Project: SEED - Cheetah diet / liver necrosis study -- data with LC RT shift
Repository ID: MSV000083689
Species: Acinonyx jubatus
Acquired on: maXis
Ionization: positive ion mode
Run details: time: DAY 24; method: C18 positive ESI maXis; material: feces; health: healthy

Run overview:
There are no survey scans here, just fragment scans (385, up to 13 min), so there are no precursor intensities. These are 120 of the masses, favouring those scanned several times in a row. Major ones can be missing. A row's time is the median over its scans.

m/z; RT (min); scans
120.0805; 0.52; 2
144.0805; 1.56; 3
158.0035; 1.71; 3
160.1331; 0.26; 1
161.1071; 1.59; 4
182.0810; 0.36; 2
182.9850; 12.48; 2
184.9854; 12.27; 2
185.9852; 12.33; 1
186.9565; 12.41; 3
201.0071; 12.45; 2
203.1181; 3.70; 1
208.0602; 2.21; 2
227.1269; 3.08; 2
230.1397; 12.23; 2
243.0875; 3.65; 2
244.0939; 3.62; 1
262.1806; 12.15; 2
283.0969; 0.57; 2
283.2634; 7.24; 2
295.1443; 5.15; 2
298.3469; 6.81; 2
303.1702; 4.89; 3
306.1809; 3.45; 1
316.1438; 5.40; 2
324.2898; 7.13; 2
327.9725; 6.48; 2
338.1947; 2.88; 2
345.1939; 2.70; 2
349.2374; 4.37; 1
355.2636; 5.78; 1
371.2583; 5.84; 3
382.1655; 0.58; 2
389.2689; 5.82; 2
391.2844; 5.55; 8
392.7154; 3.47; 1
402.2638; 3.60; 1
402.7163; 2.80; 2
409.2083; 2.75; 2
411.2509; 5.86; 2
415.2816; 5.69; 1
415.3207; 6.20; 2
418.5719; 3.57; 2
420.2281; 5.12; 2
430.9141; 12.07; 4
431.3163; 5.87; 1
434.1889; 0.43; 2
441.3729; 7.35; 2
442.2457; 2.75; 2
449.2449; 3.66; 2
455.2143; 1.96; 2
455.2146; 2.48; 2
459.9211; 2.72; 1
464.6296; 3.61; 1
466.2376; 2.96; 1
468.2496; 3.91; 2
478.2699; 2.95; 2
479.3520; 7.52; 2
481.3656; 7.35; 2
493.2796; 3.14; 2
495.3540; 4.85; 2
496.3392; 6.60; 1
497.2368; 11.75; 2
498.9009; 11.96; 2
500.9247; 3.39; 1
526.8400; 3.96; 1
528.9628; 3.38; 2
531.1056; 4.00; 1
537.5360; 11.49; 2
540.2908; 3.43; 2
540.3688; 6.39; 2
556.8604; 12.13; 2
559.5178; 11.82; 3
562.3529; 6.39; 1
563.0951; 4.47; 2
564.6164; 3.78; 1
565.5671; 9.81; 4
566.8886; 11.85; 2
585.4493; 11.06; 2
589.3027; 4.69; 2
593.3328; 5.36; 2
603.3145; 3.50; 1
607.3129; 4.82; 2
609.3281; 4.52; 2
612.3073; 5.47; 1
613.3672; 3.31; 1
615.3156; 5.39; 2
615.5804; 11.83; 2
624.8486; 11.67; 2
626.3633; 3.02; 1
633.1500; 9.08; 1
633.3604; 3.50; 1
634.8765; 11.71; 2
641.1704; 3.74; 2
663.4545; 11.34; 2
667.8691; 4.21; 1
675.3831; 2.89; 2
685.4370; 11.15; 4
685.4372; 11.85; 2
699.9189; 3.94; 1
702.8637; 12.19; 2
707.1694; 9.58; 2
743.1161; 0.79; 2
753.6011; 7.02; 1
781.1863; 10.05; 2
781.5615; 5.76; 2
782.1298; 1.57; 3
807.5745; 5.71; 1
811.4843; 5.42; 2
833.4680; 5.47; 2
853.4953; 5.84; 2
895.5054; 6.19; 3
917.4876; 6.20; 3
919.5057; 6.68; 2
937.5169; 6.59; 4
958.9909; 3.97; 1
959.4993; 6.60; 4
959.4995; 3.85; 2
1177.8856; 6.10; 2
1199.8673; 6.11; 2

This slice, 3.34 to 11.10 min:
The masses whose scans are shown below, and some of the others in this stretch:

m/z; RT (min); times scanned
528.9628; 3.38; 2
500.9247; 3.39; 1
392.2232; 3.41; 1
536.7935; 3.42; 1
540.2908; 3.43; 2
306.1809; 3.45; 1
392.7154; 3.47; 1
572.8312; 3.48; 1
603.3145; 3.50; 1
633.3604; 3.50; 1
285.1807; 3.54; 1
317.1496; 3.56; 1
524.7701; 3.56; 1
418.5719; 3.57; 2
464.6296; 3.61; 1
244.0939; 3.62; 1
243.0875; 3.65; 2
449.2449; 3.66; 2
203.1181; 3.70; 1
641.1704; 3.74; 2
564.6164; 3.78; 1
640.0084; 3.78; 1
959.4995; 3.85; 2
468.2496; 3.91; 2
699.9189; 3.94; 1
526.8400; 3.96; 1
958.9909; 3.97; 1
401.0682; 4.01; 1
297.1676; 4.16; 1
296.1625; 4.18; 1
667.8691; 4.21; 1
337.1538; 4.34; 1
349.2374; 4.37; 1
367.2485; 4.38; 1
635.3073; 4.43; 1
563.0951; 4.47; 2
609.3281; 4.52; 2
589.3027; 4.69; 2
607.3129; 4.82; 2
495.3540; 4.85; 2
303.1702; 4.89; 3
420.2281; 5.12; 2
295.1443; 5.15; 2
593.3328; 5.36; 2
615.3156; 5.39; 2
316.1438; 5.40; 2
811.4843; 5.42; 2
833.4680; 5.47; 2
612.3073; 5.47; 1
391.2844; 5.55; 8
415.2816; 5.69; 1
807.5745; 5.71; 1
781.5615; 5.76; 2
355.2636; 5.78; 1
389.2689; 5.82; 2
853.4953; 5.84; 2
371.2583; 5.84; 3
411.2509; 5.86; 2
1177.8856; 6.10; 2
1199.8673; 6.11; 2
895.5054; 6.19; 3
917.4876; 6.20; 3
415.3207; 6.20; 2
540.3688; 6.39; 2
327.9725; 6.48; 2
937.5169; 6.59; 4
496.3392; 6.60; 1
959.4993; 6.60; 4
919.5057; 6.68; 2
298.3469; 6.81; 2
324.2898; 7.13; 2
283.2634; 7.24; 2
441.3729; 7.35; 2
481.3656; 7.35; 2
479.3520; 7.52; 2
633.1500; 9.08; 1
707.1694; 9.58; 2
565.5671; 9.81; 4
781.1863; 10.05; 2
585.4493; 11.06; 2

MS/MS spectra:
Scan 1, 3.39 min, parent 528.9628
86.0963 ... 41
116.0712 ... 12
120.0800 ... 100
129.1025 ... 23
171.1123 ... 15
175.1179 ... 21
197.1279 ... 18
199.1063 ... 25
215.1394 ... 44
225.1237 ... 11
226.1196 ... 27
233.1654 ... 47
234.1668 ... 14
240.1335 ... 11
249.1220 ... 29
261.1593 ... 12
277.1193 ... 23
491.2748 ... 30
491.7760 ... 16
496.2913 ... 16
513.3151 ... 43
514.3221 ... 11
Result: Fragments with one fitting formula: 171.1123 C8H15N2O2+, 129.1025 C6H13N2O+, 120.0800 C8H10N+, 86.0963 C5H12N+. Commonly read as 120.0800 (phenylalanine immonium), 86.0963 (leucine or isoleucine immonium), though other structures fit.

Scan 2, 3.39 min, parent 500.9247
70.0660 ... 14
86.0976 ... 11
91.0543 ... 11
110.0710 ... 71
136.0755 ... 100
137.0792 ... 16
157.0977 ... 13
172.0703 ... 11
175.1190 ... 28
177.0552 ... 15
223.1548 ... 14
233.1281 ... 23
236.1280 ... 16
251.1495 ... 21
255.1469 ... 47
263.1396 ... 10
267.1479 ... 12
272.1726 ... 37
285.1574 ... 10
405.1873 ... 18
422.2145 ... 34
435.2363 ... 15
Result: Fragments with one fitting formula: 136.0755 C8H10NO+, 110.0710 C5H8N3+, 91.0543 C7H7+. Commonly read as 136.0755 (tyrosine immonium), 110.0710 (histidine immonium), though other structures fit.

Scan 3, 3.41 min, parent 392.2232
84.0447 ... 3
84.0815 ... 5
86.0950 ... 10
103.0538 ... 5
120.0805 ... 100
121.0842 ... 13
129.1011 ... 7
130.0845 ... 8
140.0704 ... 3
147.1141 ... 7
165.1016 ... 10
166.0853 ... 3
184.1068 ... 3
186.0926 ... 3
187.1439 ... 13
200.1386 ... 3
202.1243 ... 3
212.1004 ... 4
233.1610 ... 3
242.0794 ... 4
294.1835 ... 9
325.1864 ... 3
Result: Fragments with one fitting formula: 165.1016 C9H13N2O+, 120.0805 C8H10N+, 103.0538 C8H7+. Commonly read as 120.0805 (phenylalanine immonium), though other structures fit.

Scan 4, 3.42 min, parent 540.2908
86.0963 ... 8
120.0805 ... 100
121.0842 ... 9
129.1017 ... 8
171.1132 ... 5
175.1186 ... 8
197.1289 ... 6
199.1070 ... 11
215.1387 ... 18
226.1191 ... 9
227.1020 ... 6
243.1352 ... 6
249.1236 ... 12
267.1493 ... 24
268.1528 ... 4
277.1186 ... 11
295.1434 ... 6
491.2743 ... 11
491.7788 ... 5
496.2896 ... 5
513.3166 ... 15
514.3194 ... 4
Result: Fragments with one fitting formula: 129.1017 C6H13N2O+, 120.0805 C8H10N+, 86.0963 C5H12N+. Commonly read as 120.0805 (phenylalanine immonium), though other structures fit.

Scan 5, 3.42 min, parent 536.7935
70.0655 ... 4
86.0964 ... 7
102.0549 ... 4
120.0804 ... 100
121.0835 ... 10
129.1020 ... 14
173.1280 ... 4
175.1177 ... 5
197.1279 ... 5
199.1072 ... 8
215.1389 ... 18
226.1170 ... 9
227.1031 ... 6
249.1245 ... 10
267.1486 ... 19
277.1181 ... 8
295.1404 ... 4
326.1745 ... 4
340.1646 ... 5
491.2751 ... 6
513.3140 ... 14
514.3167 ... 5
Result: Fragments with one fitting formula: 129.1020 C6H13N2O+, 120.0804 C8H10N+, 86.0964 C5H12N+. Commonly read as 120.0804 (phenylalanine immonium), though other structures fit.

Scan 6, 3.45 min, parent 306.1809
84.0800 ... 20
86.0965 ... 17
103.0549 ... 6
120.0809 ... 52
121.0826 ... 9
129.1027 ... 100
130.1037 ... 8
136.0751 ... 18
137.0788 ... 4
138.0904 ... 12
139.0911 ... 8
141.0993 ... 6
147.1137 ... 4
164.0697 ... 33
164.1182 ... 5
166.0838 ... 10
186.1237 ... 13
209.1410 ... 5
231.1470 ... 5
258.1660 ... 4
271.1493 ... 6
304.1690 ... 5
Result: Best ion formula, uncertain: C16H24N3O3+. This ion alone may not settle the call.
Peak assignments:
  186.1237: C8H16N3O2+
  164.1182: C9H14N3+
  164.0697: C9H10NO2+
  138.0904: C8H12NO+
  136.0751: C8H10NO+
  129.1027: C6H13N2O+
  120.0809: C8H10N+
  103.0549: C8H7+
  86.0965: C5H12N+
  84.0800: C5H10N+

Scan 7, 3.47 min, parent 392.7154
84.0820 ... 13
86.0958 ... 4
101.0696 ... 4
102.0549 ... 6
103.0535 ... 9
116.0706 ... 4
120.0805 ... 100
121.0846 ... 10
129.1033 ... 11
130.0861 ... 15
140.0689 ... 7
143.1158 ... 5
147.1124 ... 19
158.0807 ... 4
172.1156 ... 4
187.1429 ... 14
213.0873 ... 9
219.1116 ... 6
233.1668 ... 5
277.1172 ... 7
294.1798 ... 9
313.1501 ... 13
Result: Fragments with one fitting formula: 147.1124 C6H15N2O2+, 130.0861 C6H12NO2+, 120.0805 C8H10N+, 103.0535 C8H7+, 102.0549 C4H8NO2+. Commonly read as 120.0805 (phenylalanine immonium), though other structures fit.

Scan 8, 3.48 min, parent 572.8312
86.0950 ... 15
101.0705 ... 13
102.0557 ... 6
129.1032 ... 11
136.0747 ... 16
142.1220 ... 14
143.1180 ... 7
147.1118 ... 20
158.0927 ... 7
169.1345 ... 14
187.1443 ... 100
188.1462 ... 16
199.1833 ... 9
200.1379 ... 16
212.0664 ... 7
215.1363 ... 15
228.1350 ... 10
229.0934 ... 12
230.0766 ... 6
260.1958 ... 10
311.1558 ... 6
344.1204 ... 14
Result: Fragments with one fitting formula: 143.1180 C7H15N2O+, 142.1220 C8H16NO+, 101.0705 C4H9N2O+.

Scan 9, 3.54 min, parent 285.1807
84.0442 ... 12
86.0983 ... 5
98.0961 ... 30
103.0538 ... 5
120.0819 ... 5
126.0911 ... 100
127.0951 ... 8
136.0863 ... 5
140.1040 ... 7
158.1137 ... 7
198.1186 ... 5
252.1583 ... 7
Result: C14H25N2O4+; most likely C14H24N2O4 as [M+H]+. No structure assigned. Likely class: Carboxylic acids and derivatives.
Peak assignments:
  126.0911: C7H12NO+
  103.0538: C8H7+
  98.0961: C6H12N+
  84.0442: C4H6NO+

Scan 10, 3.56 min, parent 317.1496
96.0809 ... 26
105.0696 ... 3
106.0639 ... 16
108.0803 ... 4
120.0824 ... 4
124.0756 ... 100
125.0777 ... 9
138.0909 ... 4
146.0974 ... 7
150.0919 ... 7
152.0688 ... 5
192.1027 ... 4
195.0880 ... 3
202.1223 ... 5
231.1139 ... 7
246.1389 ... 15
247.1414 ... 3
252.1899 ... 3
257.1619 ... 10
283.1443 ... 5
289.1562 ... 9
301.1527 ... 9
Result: Fragments with one fitting formula: 124.0756 C7H10NO+, 96.0809 C6H10N+.

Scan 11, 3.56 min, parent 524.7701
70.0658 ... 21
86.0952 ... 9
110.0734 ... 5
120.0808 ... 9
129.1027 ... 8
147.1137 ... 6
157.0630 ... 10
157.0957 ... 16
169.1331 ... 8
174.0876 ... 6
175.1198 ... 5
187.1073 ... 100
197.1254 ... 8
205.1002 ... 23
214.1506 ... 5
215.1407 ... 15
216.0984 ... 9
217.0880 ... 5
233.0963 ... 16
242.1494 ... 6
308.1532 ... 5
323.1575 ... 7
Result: Fragments with one fitting formula: 169.1331 C9H17N2O+, 120.0808 C8H10N+.

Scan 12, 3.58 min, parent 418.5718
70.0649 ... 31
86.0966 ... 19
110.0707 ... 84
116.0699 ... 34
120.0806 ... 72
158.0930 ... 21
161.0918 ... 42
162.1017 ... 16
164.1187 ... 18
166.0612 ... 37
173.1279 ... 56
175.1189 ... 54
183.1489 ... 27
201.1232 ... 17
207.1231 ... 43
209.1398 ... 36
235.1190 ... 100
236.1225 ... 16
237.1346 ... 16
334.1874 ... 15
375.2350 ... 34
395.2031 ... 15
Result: Fragments with one fitting formula: 173.1279 C8H17N2O2+, 161.0918 C6H13N2O3+, 120.0806 C8H10N+, 116.0699 C5H10NO2+, 110.0707 C5H8N3+, 86.0966 C5H12N+, 70.0649 C4H8N+. Commonly read as 120.0806 (phenylalanine immonium), 110.0707 (histidine immonium), 86.0966 (leucine or isoleucine immonium), though other structures fit.

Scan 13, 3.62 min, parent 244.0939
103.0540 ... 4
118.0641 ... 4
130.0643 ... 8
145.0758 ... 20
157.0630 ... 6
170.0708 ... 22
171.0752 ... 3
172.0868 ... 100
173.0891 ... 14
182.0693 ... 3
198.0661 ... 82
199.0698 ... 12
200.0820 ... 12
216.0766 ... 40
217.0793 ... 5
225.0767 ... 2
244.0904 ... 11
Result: Fragments with one fitting formula: 172.0868 C10H10N3+, 170.0708 C10H8N3+, 130.0643 C9H8N+.

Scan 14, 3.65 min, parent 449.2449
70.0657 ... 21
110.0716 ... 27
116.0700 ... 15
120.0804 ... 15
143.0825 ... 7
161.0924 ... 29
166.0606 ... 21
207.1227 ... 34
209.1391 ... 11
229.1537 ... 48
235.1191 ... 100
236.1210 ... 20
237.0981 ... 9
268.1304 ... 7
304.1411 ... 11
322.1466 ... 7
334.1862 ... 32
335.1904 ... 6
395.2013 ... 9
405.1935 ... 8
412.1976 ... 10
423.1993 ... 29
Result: Likely magnesium adduct ion: MgC17H37N4O8+.

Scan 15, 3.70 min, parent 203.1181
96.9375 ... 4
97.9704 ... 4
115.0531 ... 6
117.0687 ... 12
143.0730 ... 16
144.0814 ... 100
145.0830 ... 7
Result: Best ion formula, uncertain: C12H15N2O+. This spectrum alone may not be enough to confirm it.
Peak assignments:
  144.0814: C10H10N+ loss of C2H5NO
  143.0730: C10H9N+•
  115.0531: C9H7+ loss of C3H8N2O
Ranked candidates for C12H14N2O [M+H]+:
  N-Acetyltryptamine, CC(=O)NCCc1c[nH]c2ccccc12: 0.51
  none of these: 0.49

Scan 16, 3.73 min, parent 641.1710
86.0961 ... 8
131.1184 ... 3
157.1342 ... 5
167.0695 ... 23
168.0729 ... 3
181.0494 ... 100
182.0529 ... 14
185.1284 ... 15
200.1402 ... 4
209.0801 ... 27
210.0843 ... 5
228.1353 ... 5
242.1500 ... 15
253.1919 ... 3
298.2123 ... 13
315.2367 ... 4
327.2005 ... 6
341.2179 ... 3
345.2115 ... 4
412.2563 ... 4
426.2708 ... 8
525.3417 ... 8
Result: Best ion formula, uncertain: C28H33O17+.
Peak assignments:
  209.0801: C11H13O4+
  181.0494: C9H9O4+
  167.0695: C9H11O3+

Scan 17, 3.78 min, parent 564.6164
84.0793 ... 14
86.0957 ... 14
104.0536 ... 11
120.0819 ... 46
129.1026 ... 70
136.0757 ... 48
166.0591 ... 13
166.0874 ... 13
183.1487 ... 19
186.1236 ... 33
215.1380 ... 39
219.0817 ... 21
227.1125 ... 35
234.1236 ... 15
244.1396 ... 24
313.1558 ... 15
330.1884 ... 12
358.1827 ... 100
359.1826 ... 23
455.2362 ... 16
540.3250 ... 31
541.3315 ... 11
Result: Fragments with one fitting formula: 136.0757 C8H10NO+, 86.0957 C5H12N+. Commonly read as 136.0757 (tyrosine immonium), though other structures fit.

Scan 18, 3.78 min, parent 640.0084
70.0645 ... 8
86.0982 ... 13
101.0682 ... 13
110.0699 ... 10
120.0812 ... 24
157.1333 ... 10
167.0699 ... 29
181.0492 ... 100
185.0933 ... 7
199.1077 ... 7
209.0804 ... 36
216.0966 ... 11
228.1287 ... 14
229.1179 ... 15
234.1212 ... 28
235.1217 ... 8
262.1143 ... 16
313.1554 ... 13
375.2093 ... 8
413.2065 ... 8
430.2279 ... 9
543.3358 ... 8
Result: Fragments with one fitting formula: 157.1333 C8H17N2O+, 70.0645 C4H8N+.

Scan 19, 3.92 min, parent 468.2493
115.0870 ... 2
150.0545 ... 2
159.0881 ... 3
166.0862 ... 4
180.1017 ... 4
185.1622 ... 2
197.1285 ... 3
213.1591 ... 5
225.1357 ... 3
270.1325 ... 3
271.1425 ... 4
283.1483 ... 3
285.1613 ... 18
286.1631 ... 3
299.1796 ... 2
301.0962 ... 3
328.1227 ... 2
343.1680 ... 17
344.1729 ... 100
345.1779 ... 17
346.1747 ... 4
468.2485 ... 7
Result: Best ion formula, uncertain: C26H34N3O5+. Possibly formed in the source.
Peak assignments:
  468.2485: precursor
  344.1729: C19H24N2O4+•
  343.1680: C24H23O2+
  213.1591: C11H21N2O2+
  180.1017: C10H14NO2+

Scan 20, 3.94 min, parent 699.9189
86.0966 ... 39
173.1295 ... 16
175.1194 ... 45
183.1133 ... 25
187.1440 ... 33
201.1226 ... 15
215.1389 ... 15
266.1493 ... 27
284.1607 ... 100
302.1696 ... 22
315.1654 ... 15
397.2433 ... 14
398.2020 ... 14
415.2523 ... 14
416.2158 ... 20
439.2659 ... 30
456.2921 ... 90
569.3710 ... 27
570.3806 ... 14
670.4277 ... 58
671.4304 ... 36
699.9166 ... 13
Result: Fragments with one fitting formula: 86.0966 C5H12N+. Commonly read as 86.0966 (leucine or isoleucine immonium), though other structures fit.

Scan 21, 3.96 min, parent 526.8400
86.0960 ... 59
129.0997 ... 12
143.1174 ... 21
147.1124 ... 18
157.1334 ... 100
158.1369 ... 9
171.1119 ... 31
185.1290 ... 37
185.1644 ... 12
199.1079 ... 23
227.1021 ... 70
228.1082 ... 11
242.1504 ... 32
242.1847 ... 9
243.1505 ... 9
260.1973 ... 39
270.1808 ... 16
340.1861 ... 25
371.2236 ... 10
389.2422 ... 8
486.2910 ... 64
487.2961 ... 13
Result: Fragments with one fitting formula: 157.1334 C8H17N2O+, 147.1124 C6H15N2O2+, 143.1174 C7H15N2O+, 86.0960 C5H12N+. Commonly read as 86.0960 (leucine or isoleucine immonium), though other structures fit.

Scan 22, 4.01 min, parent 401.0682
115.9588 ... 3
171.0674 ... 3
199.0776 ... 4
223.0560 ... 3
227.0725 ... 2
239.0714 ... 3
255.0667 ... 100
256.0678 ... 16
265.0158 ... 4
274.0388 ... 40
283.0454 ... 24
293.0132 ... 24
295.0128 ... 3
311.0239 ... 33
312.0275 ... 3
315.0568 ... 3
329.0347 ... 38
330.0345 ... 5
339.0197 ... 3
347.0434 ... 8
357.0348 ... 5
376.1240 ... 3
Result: Likely siloxane background ion. A better scan would help confirm this.

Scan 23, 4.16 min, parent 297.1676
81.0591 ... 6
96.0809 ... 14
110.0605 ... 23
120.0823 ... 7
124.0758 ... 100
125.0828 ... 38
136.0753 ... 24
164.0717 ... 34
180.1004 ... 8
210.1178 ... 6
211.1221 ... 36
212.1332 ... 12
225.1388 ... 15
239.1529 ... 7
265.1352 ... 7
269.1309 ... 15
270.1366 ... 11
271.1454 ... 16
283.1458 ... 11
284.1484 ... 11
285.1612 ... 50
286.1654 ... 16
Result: Fragments with one fitting formula: 136.0753 C8H10NO+, 124.0758 C7H10NO+, 96.0809 C6H10N+. Commonly read as 136.0753 (tyrosine immonium), though other structures fit.

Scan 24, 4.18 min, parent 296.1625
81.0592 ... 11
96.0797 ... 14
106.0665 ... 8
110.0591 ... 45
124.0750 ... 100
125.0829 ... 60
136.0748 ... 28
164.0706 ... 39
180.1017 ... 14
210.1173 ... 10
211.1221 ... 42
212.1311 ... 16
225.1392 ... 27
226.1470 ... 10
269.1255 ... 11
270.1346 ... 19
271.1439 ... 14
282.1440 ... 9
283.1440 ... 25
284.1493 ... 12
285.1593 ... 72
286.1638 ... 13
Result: No confident match or formula.

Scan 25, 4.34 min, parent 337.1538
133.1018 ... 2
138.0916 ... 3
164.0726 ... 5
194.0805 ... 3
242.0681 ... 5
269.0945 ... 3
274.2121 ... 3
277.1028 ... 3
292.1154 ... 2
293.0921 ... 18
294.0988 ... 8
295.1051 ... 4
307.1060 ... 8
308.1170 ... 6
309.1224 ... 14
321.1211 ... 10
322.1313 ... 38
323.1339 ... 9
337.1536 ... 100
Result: C20H21N2O3+; most likely C20H20N2O3 as [M+H]+. No structure assigned.
Peak assignments:
  337.1536: precursor
  322.1313: C19H18N2O3+•
  309.1224: C18H17N2O3+ loss of C2H4
  294.0988: C17H14N2O3+•
  293.0921: C17H13N2O3+ loss of C3H8
  242.0681: C13H10N2O3+•
  194.0805: C10H12NO3+
  138.0916: C8H12NO+
  133.1018: C10H13+

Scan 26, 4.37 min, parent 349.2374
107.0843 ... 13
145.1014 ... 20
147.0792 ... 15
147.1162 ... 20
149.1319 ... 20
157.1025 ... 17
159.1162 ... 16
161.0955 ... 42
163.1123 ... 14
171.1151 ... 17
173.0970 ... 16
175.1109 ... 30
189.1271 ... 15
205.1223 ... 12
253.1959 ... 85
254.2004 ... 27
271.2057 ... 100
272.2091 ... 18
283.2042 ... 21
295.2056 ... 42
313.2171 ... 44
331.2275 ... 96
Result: [M+H]+ of C21H32O4; best candidate, uncertain: Alfadolone, CC12CC(=O)C3C(CCC4CC(O)CCC43C)C1CCC2C(=O)CO. Likely class: Steroids and steroid derivatives.
Peak assignments:
  295.2056: C21H27O+ loss of 3 H2O
  283.2042: C20H27O+
  271.2057: C19H27O+ loss of C2H6O3
  205.1223: C13H17O2+
  189.1271: C13H17O+
  175.1109: C12H15O+
  163.1123: C11H15O+
  161.0955: C11H13O+
  159.1162: C12H15+
  149.1319: C11H17+
  147.1162: C11H15+
  147.0792: C10H11O+
  145.1014: C11H13+
Ranked candidates for C21H32O4 [M+H]+:
  Alfadolone, CC12CC(=O)C3C(CCC4CC(O)CCC43C)C1CCC2C(=O)CO: 0.52
  CC(=O)C1(O)CCC2C3CCC4CC(O)CCC4(C)C3C(=O)CC21C: 0.19
  CC12CCC3C(CCC4=CC(=O)CC(O)C43C)C1CCC2C(O)CO: 0.05
  CC(=O)C1CCC2C3CCC4CC(O)C(O)CC4(C)C3C(=O)CC12C: 0.03
  none of these: 0.21

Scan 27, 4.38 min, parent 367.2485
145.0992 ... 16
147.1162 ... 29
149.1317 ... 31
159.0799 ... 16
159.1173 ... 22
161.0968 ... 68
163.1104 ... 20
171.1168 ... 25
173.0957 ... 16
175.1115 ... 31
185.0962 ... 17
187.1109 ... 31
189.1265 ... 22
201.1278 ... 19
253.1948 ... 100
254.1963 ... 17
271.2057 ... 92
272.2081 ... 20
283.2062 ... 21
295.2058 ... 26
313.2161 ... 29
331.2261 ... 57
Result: [M+H]+ of C21H34O5; best candidate, uncertain: Cortolone, CC12CCC(O)CC1CCC1C2C(=O)CC2(C)C1CCC2(O)C(O)CO. Likely class: Steroids and steroid derivatives.
Peak assignments:
  331.2261: C21H31O3+ loss of 2 H2O
  313.2161: C21H29O2+ loss of 3 H2O
  295.2058: C21H27O+
  283.2062: C20H27O+
  271.2057: C19H27O+
  253.1948: C19H25+
  201.1278: C14H17O+
  189.1265: C13H17O+
  187.1109: C13H15O+
  185.0962: C13H13O+
  175.1115: C12H15O+
  173.0957: C12H13O+
  171.1168: C13H15+
  161.0968: C11H13O+
  159.1173: C12H15+
  159.0799: C11H11O+
  149.1317: C11H17+
  147.1162: C11H15+
Ranked candidates for C21H34O5 [M+H]+:
  Cortolone, CC12CCC(O)CC1CCC1C2C(=O)CC2(C)C1CCC2(O)C(O)CO: 0.55
  none of these: 0.45

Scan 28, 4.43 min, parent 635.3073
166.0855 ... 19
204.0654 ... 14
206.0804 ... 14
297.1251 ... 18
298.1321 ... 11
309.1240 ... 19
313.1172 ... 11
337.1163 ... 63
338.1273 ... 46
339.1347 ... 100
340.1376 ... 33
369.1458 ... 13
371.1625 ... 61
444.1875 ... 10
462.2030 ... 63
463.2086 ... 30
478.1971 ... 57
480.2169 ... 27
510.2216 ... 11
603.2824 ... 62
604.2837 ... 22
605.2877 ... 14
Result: C34H43N4O8+; most likely C34H42N4O8 as [M+H]+. No structure assigned. Likely class: Tetrapyrroles and derivatives.
Peak assignments:
  603.2824: C33H39N4O7+ loss of CH4O
  510.2216: C27H32N3O7+
  480.2169: C31H30NO4+
  478.1971: C26H28N3O6+
  444.1875: C23H28N2O7+•
  369.1458: C23H19N3O2+•
  338.1273: C22H16N3O+
  313.1172: C17H17N2O4+
  309.1240: C18H17N2O3+
  297.1251: C20H15N3+•
  206.0804: C11H12NO3+
  204.0654: C11H10NO3+
  166.0855: C9H12NO2+
Ranked candidates for C34H42N4O8 [M+H]+:
  CCC1=C(C)C(Cc2[nH]c(C3c4[nH]c(CC5NC(=O)C(C)=C5CCO)c(C)c4C(=O)C3C(=O)OC)c(CCC(=O)O)c2C)NC1=O (in silico): 0.21
  none of these: 0.79

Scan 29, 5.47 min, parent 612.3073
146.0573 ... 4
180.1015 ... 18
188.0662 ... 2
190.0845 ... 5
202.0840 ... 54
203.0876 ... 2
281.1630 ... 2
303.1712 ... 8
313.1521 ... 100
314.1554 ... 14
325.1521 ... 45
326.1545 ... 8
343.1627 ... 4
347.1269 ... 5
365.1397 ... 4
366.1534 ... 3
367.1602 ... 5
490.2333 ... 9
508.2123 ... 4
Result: Not annotated.

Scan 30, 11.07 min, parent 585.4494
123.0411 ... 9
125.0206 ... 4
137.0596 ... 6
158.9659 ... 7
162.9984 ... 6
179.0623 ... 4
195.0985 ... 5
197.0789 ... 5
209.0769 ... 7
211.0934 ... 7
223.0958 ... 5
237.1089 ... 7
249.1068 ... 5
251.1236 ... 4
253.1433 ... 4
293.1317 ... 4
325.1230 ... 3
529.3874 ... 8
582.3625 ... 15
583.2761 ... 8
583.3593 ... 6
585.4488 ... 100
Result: Precursor loses C4H8 to 529.3874. Fragments with one fitting formula: 137.0596 C8H9O2+.

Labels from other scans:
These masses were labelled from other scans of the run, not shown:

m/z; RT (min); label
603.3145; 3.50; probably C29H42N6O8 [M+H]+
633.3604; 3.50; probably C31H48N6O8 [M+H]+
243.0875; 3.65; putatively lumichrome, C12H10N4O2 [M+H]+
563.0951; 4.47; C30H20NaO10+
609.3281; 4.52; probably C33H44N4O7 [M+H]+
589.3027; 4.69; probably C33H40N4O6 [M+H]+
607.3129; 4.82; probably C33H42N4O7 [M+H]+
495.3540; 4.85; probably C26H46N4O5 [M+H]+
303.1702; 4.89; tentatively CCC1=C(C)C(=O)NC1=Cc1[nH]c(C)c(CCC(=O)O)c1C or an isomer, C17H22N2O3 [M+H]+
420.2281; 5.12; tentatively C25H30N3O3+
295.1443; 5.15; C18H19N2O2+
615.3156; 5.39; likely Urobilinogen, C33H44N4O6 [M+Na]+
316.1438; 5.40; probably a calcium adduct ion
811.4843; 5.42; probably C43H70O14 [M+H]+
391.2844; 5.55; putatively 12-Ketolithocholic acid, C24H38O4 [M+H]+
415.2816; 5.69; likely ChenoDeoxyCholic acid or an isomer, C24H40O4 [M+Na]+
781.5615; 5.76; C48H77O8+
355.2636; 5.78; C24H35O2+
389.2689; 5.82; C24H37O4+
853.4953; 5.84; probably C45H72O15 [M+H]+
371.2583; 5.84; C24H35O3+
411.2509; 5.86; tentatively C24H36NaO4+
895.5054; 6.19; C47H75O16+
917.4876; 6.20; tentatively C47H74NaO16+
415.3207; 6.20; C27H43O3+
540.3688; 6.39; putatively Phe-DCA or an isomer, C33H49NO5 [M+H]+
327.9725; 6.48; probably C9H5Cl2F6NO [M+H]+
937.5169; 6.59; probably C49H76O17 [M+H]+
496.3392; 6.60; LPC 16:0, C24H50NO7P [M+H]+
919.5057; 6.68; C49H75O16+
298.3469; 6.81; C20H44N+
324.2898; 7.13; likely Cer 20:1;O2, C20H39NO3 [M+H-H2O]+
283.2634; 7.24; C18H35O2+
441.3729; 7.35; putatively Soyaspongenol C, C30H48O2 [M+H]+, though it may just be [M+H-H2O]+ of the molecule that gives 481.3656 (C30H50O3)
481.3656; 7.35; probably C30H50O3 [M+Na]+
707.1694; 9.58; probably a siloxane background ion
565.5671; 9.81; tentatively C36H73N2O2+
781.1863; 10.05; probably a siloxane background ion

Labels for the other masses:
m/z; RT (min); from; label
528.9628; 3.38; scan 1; no label
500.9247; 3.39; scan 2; no label
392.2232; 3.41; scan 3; no label
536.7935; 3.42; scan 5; no label
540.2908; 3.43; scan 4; no label
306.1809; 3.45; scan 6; tentatively C16H24N3O3+
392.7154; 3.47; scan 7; no label
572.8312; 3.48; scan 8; no label
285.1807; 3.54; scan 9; probably C14H24N2O4 [M+H]+
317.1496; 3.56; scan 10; no label
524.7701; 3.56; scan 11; no label
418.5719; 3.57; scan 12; no label
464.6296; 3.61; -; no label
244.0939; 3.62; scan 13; no label
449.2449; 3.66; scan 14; probably a magnesium adduct ion
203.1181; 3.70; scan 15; tentatively C12H15N2O+
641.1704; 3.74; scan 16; tentatively C28H33O17+
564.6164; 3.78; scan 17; no label
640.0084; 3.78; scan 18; no label
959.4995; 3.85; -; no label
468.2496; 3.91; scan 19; tentatively C26H34N3O5+
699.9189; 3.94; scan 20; no label
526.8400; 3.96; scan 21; no label
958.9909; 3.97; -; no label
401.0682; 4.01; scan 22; probably a siloxane background ion
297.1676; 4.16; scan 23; no label
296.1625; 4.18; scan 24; no label
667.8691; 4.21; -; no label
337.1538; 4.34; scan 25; probably C20H20N2O3 [M+H]+
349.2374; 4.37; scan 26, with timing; tentatively Alfadolone, C21H32O4 [M+H]+, though it may just be [M+H-H2O]+ of the molecule that gives 367.2485 (tentatively Cortolone)
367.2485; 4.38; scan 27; tentatively Cortolone, C21H34O5 [M+H]+
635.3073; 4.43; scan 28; probably C34H42N4O8 [M+H]+
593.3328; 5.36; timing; probably [M+H]+ of the molecule that gives 615.3156 (likely Urobilinogen)
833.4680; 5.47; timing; probably [M+Na]+ of the molecule that gives 811.4843 (C43H70O14)
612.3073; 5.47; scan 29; no label
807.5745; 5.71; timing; probably [2M+Na]+ of the molecule that gives 415.2816 (likely ChenoDeoxyCholic acid or an isomer)
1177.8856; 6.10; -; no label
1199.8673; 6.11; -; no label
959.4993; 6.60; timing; probably [M+Na]+ of the molecule that gives 937.5169 (C49H76O17)
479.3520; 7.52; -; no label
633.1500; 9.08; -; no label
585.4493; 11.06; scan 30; no label

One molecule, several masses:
- At 5.39 min, 2 masses probably come from one molecule, likely Urobilinogen (C33H44N4O6): 615.3156 [M+Na]+ and 593.3328 [M+H]+.
- At 5.42 min, 2 masses probably come from one molecule, C43H70O14: 811.4843 [M+H]+ and 833.4680 [M+Na]+.
- At 5.69 min, 2 masses probably come from one molecule, likely ChenoDeoxyCholic acid or an isomer (C24H40O4): 415.2816 [M+Na]+ and 807.5745 [2M+Na]+.
- At 6.59 min, 2 masses probably come from one molecule, C49H76O17: 937.5169 [M+H]+ and 959.4993 [M+Na]+.